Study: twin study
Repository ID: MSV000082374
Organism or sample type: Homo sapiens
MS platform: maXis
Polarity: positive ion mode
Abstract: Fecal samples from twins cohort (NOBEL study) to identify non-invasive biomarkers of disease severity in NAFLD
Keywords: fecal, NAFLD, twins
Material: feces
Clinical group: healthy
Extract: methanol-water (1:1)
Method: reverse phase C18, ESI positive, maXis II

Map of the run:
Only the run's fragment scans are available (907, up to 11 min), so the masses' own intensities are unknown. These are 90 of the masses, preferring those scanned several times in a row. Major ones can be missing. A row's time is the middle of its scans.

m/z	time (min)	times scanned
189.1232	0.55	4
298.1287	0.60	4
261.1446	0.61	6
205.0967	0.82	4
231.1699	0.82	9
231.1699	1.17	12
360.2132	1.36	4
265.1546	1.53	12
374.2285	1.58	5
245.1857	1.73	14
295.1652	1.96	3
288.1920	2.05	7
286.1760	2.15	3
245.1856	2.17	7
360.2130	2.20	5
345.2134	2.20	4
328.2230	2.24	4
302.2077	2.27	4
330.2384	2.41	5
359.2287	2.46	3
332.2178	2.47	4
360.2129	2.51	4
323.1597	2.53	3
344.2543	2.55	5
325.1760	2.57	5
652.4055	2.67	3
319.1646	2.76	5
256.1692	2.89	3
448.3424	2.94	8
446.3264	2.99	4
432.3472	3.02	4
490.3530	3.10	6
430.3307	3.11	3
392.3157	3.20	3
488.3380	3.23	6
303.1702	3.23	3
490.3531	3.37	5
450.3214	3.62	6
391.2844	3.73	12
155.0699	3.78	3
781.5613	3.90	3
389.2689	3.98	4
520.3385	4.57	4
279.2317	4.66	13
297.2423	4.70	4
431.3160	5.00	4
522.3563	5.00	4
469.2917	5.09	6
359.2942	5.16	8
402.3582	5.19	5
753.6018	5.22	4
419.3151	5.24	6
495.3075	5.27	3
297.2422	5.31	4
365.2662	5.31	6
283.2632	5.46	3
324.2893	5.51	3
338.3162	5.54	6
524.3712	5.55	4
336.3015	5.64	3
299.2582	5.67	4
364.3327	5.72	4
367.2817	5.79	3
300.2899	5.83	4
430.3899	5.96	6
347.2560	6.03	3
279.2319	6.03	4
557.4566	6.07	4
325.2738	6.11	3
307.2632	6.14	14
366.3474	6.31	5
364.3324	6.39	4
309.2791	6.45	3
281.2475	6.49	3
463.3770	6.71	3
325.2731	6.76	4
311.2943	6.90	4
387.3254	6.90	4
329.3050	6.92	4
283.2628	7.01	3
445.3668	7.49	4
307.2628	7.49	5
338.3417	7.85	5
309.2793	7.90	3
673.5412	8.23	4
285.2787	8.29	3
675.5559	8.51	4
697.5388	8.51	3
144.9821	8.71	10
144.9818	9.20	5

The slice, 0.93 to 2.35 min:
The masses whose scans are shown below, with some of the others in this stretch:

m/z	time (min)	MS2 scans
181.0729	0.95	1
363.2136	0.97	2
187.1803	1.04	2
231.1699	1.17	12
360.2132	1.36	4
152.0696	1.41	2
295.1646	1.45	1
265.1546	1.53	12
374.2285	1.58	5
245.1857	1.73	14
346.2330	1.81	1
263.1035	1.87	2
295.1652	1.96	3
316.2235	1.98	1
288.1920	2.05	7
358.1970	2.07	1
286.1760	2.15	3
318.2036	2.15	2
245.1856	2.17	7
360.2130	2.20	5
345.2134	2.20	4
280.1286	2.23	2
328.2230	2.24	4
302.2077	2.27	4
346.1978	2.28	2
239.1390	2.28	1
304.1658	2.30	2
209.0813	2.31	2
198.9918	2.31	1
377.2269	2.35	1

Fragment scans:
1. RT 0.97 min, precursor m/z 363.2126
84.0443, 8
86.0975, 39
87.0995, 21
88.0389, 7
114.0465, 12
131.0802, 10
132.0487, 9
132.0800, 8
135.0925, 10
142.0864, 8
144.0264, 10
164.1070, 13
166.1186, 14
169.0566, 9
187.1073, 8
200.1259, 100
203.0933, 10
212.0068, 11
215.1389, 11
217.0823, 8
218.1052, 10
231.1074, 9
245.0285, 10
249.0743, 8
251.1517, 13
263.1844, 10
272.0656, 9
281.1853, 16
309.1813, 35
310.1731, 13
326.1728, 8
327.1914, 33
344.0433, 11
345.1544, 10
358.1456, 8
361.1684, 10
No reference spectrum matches. Formula: undetermined. Neutral losses: 2 H2O to 327.1914, 3 H2O to 309.1813. Small ions: 142.0864 C7H12NO2+, 132.0800 C9H10N+, 131.0802 C5H11N2O2+, 88.0389 C3H6NO2+, 84.0443 C4H6NO+.

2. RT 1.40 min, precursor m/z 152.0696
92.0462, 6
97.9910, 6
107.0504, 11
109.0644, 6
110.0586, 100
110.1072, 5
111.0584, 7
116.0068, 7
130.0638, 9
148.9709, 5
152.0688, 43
C8H10NO2+; most likely C8H9NO2 as [M+H]+. No structure assigned. (p = 0.86).
Chance of each structure for C8H9NO2 [M+H]+: 3-Acetamidophenol, CC(=O)Nc1cccc(O)c1, p=18%; Acetaminophen, CC(=O)Nc1ccc(O)cc1, p=5%; other, p=77%
Peaks: m/z 109.0644 C7H9O+; m/z 110.0586 C6H8NO+; m/z 152.0688 C8H10NO2+ precursor

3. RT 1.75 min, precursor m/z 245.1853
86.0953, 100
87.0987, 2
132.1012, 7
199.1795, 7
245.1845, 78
C12H25N2O3+; most likely C12H24N2O3 as [M+H]+. No structure assigned. (p = 0.98). Likely class: Carboxylic acids and derivatives.
Chance of each structure for C12H24N2O3 [M+H]+: Isoleucylisoleucine, CCC(C)C(N)C(=O)NC(C(=O)O)C(C)CC, p=6%; Leucylleucine, CC(C)CC(N)C(=O)NC(CC(C)C)C(=O)O, p=5%; H-Leu-Ile-OH, CCC(C)C(NC(=O)C(N)CC(C)C)C(=O)O, p=5%; H-Ile-Leu-OH, CCC(C)C(N)C(=O)NC(CC(C)C)C(=O)O, p=4%; other, p=80%
Peaks: m/z 86.0953 C5H12N+; m/z 132.1012 C6H14NO2+; m/z 199.1795 C11H23N2O+; m/z 245.1845 C12H25N2O3+ precursor

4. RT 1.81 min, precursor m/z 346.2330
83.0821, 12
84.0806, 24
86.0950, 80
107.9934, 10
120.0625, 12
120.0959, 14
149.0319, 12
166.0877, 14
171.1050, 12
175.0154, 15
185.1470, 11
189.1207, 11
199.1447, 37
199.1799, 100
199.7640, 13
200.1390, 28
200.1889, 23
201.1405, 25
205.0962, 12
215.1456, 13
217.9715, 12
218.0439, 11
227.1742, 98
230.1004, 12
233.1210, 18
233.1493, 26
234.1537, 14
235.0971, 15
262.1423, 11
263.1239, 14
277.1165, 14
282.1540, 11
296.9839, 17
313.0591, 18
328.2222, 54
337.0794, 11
Ion formula probably C16H32N3O5+. (p = 0.81).
Chance of each structure for C16H31N3O5 [M+H]+: Ile-Ile-Thr, CCC(C)C(N)C(=O)NC(C(=O)NC(C(=O)O)C(C)O)C(C)CC, p=12%; Leu-Ile-Thr, CCC(C)C(NC(=O)C(N)CC(C)C)C(=O)NC(C(=O)O)C(C)O, p=6%; CCC(C)C(NC(=O)C(N)CC(C)C)C(=O)NC(CCO)C(=O)O (in silico), p=3%; other, p=79%
Peaks: m/z 84.0806 C5H10N+; m/z 86.0950 C5H12N+; m/z 199.1799 C11H23N2O+; m/z 200.1390 C9H18N3O2+; m/z 227.1742 C12H23N2O2+; m/z 230.1004 C10H16NO5+; m/z 233.1493 C10H21N2O4+; m/z 328.2222 C16H30N3O4+

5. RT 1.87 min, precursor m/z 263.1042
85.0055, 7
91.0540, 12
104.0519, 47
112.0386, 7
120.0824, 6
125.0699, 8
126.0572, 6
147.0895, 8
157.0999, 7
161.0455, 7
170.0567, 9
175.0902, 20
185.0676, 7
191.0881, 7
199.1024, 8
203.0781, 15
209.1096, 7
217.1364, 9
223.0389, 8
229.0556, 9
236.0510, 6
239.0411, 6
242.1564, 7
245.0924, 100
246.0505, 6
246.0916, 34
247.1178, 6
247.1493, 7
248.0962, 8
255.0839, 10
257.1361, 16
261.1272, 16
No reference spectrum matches. Formula: undetermined. Neutral losses: H2O to 245.0924. Small ions: 157.0999 C12H13+, 112.0386 C5H6NO2+, 91.0540 C7H7+.

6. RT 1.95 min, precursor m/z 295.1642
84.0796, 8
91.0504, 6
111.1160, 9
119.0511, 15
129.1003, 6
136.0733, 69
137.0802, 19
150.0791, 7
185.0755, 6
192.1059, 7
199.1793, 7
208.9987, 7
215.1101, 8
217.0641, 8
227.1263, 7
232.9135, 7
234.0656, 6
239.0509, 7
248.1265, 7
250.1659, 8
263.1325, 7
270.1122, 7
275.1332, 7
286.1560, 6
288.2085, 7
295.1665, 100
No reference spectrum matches. Formula: undetermined. Small ions: 111.1160 C8H15+, 84.0796 C5H10N+.

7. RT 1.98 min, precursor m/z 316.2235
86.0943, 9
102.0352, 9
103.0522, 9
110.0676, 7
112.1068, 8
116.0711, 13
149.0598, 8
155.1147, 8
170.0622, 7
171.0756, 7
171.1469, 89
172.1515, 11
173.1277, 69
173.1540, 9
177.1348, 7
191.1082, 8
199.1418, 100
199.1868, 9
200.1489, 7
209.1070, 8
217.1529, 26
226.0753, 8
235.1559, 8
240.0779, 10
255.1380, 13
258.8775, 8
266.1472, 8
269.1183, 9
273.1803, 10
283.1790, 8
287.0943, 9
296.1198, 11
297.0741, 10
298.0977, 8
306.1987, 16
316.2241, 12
C15H30N3O4+; most likely C15H29N3O4 as [M+H]+. No structure assigned. This scan alone may not settle the call. (p = 0.75).
Chance of each structure for C15H29N3O4 [M+H]+: CC(C)C(N)C(=O)NC(C(=O)NC(C(=O)O)C(C)C)C(C)C, p=12%; other, p=88%
Peaks: m/z 149.0598 C9H9O2+; m/z 171.0756 C7H11N2O3+; m/z 173.1277 C8H17N2O2+; m/z 199.1418 C10H19N2O2+; m/z 217.1529 C10H21N2O3+; m/z 273.1803 C13H25N2O4+; m/z 316.2241 C15H30N3O4+ precursor

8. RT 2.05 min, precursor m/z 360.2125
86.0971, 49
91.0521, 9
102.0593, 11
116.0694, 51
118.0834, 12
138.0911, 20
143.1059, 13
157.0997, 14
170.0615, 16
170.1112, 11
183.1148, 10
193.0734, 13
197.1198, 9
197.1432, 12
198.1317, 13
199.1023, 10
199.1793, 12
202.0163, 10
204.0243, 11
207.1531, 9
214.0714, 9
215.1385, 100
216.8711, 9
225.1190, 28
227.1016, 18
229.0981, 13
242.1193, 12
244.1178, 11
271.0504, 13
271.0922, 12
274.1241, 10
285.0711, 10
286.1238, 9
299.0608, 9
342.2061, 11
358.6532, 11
C16H30N3O6+; most likely C16H29N3O6 as [M+H]+. No structure assigned. (p = 0.73).
Chance of each structure for C16H29N3O6 [M+H]+: Leu-Glu-Val, CC(C)CC(N)C(=O)NC(CCC(=O)O)C(=O)NC(C(=O)O)C(C)C, p=22%; Glu-Ile-Val, CCC(C)C(NC(=O)C(N)CCC(=O)O)C(=O)NC(C(=O)O)C(C)C, p=7%; Ile-Glu-Val, CCC(C)C(N)C(=O)NC(CCC(=O)O)C(=O)NC(C(=O)O)C(C)C, p=4%; Glu-Leu-Val, CC(C)CC(NC(=O)C(N)CCC(=O)O)C(=O)NC(C(=O)O)C(C)C, p=4%; other, p=63%
Peaks: m/z 116.0694 C5H10NO2+; m/z 138.0911 C8H12NO+; m/z 143.1059 C8H15O2+; m/z 157.0997 C12H13+; m/z 183.1148 C14H15+; m/z 193.0734 C10H11NO3+•; m/z 199.1793 C11H23N2O+; m/z 204.0243 C5H6N3O6+; m/z 215.1385 C10H19N2O3+; m/z 227.1016 C10H15N2O4+; m/z 244.1178 C11H18NO5+

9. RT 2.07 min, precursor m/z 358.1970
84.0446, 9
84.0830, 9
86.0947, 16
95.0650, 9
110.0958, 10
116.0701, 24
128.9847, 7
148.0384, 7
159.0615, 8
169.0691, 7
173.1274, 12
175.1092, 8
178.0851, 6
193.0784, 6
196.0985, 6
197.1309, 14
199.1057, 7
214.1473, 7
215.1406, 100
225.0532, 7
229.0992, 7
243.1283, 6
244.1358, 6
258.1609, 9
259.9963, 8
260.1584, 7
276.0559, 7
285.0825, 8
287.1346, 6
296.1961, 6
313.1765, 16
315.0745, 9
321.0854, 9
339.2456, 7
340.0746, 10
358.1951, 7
Ion formula probably C16H28N3O6+. (p = 0.55).
Chance of each structure for C16H27N3O6 [M+H]+: Glu-Ile-Pro, CCC(C)C(NC(=O)C(N)CCC(=O)O)C(=O)N1CCCC1C(=O)O, p=10%; Leu-Glu-Pro, CC(C)CC(N)C(=O)NC(CCC(=O)O)C(=O)N1CCCC1C(=O)O, p=7%; Ile-Glu-Pro, CCC(C)C(N)C(=O)NC(CCC(=O)O)C(=O)N1CCCC1C(=O)O, p=7%; other, p=76%
Peaks: m/z 84.0446 C4H6NO+; m/z 110.0958 C7H12N+; m/z 116.0701 C5H10NO2+; m/z 148.0384 C8H6NO2+; m/z 169.0691 C5H13O6+; m/z 173.1274 C8H17N2O2+; m/z 178.0851 C10H12NO2+; m/z 197.1309 C15H17+; m/z 199.1057 C9H15N2O3+; m/z 260.1584 C11H22N3O4+; m/z 296.1961 C15H26N3O3+; m/z 358.1951 C16H28N3O6+ precursor

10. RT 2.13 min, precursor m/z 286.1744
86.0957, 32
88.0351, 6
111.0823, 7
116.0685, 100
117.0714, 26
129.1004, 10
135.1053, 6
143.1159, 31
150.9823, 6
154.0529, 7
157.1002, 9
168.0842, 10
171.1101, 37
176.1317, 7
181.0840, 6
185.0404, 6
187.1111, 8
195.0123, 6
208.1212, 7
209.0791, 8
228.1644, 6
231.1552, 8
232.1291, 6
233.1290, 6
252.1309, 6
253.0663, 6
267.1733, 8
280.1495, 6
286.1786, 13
Ion formula probably C13H24N3O4+. Some main peaks are unassigned, so the spectrum may be mixed.

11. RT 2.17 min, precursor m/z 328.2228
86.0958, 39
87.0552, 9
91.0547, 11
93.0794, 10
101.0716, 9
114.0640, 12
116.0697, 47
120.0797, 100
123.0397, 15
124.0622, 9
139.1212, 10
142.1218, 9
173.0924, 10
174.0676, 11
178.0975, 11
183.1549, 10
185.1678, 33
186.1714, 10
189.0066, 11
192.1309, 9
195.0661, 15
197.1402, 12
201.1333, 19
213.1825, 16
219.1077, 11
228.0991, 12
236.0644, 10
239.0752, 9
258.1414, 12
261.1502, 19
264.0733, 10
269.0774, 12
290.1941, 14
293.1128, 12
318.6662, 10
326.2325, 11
C16H30N3O4+; most likely C16H29N3O4 as [M+H]+. No structure assigned. This scan alone may not settle the call. (p = 0.74).
Chance of each structure for C16H29N3O4 [M+H]+: Ile-Val-Pro, CCC(C)C(N)C(=O)NC(C(=O)N1CCCC1C(=O)O)C(C)C, p=13%; Val-Leu-Pro, CC(C)CC(NC(=O)C(N)C(C)C)C(=O)N1CCCC1C(=O)O, p=13%; Leu-Val-Pro, CC(C)CC(N)C(=O)NC(C(=O)N1CCCC1C(=O)O)C(C)C, p=12%; Val-Ile-Pro, CCC(C)C(NC(=O)C(N)C(C)C)C(=O)N1CCCC1C(=O)O, p=11%; other, p=51%
Peaks: m/z 86.0958 C5H12N+; m/z 87.0552 C3H7N2O+; m/z 116.0697 C5H10NO2+; m/z 120.0797 C8H10N+; m/z 123.0397 C2H7N2O4+; m/z 139.1212 C8H15N2+; m/z 142.1218 C8H16NO+; m/z 174.0676 C11H10O2+•

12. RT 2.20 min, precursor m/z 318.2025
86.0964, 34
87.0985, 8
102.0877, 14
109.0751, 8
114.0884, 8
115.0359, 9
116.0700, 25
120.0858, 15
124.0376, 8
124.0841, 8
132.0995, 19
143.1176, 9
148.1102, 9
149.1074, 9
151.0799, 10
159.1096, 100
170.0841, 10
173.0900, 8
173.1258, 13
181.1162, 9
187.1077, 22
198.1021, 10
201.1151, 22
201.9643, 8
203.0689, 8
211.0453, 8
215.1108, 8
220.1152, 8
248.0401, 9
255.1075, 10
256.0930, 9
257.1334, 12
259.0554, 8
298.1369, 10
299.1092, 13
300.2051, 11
Composition C14H28N3O5+; not identified further. This scan alone may not settle the call. Some main peaks are unassigned, so the spectrum may be mixed.

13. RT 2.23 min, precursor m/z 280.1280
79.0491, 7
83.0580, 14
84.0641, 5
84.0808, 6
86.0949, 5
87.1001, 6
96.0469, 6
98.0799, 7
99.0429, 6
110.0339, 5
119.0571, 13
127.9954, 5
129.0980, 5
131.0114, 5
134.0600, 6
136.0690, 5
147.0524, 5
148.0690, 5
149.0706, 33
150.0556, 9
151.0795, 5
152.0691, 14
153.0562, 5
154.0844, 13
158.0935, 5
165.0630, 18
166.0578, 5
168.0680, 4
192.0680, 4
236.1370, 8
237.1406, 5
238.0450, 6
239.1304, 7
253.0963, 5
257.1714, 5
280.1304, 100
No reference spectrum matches. Formula: undetermined. Neutral losses: CO2 to 236.1370. Small ions: 110.0339 C4H4N3O+, 84.0808 C5H10N+.

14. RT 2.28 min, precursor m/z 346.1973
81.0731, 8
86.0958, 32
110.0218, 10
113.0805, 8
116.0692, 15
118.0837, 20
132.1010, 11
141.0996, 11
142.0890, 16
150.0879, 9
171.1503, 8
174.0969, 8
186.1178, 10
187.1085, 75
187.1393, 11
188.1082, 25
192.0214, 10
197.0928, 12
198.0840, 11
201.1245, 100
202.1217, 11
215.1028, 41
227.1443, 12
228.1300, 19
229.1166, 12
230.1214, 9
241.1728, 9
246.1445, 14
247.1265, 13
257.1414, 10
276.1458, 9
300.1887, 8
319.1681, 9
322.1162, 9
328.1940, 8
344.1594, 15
Ion formula probably C15H28N3O6+. (p = 0.53).
Chance of each structure for C15H27N3O6 [M+H]+: Leu-Asp-Val, CC(C)CC(N)C(=O)NC(CC(=O)O)C(=O)NC(C(=O)O)C(C)C, p=36%; other, p=64%
Peaks: m/z 86.0958 C5H12N+; m/z 116.0692 C5H10NO2+; m/z 132.1010 C6H14NO2+; m/z 187.1085 C11H13N3+•; m/z 197.0928 C12H11N3+•; m/z 201.1245 C12H15N3+•; m/z 202.1217 C13H16NO+; m/z 215.1028 C12H13N3O+•; m/z 229.1166 C10H17N2O4+; m/z 247.1265 C10H19N2O5+; m/z 300.1887 C14H26N3O4+

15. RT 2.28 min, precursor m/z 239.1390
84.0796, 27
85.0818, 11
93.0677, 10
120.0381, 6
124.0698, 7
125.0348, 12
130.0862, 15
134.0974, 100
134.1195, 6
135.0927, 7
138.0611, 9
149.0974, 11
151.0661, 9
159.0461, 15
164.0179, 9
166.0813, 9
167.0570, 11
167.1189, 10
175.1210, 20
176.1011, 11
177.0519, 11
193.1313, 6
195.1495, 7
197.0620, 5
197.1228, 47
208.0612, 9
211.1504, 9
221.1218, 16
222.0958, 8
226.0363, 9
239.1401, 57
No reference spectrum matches. Formula: undetermined. Small ions: 130.0862 C6H12NO2+, 84.0796 C5H10N+.

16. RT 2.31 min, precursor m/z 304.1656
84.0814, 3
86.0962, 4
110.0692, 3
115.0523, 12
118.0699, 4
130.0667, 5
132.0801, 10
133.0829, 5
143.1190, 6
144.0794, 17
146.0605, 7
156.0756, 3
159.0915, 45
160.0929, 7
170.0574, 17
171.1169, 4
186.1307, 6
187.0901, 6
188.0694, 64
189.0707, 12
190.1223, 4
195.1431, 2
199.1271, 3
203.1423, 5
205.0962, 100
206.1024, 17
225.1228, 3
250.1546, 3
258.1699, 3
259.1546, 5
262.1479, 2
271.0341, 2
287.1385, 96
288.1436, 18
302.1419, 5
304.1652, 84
Tentatively tryptophylvaline, CC(C)C(NC(=O)C(N)Cc1c[nH]c2ccccc12)C(=O)O or a related isomer (C16H21N3O3, [M+H]+). (p = 0.53). Likely class: Carboxylic acids and derivatives.
Peaks: m/z 86.0962 C5H12N+; m/z 132.0801 C9H10N+; m/z 144.0794 C10H10N+; m/z 159.0915 C10H11N2+; m/z 188.0694 C11H10NO2+; m/z 190.1223 C12H16NO+; m/z 203.1423 C14H19O+; m/z 205.0962 C11H13N2O2+; m/z 287.1385 C16H19N2O3+; m/z 304.1652 C16H22N3O3+ precursor

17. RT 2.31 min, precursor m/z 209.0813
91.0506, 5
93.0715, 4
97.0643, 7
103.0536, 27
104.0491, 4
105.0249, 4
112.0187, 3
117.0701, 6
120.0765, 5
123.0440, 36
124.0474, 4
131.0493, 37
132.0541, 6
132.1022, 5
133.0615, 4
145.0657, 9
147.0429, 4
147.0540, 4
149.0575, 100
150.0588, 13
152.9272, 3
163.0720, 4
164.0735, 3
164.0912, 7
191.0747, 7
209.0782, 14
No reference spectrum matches. Formula: undetermined. Small ions: 123.0440 C7H7O2+, 117.0701 C9H9+, 103.0536 C8H7+.

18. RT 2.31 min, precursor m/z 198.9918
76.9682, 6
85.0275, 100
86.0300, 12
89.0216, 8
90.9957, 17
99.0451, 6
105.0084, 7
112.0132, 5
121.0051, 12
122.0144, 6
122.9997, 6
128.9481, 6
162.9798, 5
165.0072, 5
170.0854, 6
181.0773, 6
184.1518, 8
Ion formula probably C6H9Cl2O3+. This scan alone may not settle the call. (p = 0.73).
Chance of each structure: 3-hydroxy-3-methylpentanedioyl dichloride, CC(O)(CC(=O)Cl)CC(=O)Cl as [M+H]+, p=6%; 5-chloro-6-(chloromethyl)oxane-2,3,4-triol, OC1OC(CCl)C(Cl)C(O)C1O as [M+H-H2O]+, p=4%; 2,5-dichloro-7-oxabicyclo[4.1.0]heptane-3,4-diol, OC1C(O)C(Cl)C2OC2C1Cl as [M+H]+, p=4%; other, p=86%
Peaks: m/z 85.0275 C4H5O2+; m/z 121.0051 C4H6ClO2+

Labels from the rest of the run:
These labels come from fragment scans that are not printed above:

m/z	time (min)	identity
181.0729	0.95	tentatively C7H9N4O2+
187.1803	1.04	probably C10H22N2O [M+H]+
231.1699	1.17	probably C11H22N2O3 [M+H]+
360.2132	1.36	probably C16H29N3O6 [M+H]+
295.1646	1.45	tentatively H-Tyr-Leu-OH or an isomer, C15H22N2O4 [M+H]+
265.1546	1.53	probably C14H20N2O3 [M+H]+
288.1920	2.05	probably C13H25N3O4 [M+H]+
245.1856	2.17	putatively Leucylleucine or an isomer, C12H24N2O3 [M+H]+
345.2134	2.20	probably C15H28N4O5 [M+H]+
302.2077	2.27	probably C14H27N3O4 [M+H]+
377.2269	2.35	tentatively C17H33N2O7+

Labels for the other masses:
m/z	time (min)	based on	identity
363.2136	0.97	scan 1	no label
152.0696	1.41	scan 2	probably C8H9NO2 [M+H]+
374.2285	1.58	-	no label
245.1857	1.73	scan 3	probably C12H24N2O3 [M+H]+
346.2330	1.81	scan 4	tentatively C16H32N3O5+
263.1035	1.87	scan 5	no label
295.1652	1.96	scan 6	no label
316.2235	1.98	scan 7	probably C15H29N3O4 [M+H]+
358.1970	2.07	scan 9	tentatively C16H28N3O6+
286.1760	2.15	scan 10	tentatively C13H24N3O4+ (the spectrum may be mixed)
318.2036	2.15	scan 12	probably C14H28N3O5+ (the spectrum may be mixed)
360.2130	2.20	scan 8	probably C16H29N3O6 [M+H]+
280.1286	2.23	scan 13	no label
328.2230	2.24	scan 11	probably C16H29N3O4 [M+H]+
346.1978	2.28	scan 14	tentatively C15H28N3O6+
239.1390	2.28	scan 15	no label
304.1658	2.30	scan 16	tentatively tryptophylvaline or an isomer, C16H21N3O3 [M+H]+
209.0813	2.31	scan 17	no label
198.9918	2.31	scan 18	tentatively C6H9Cl2O3+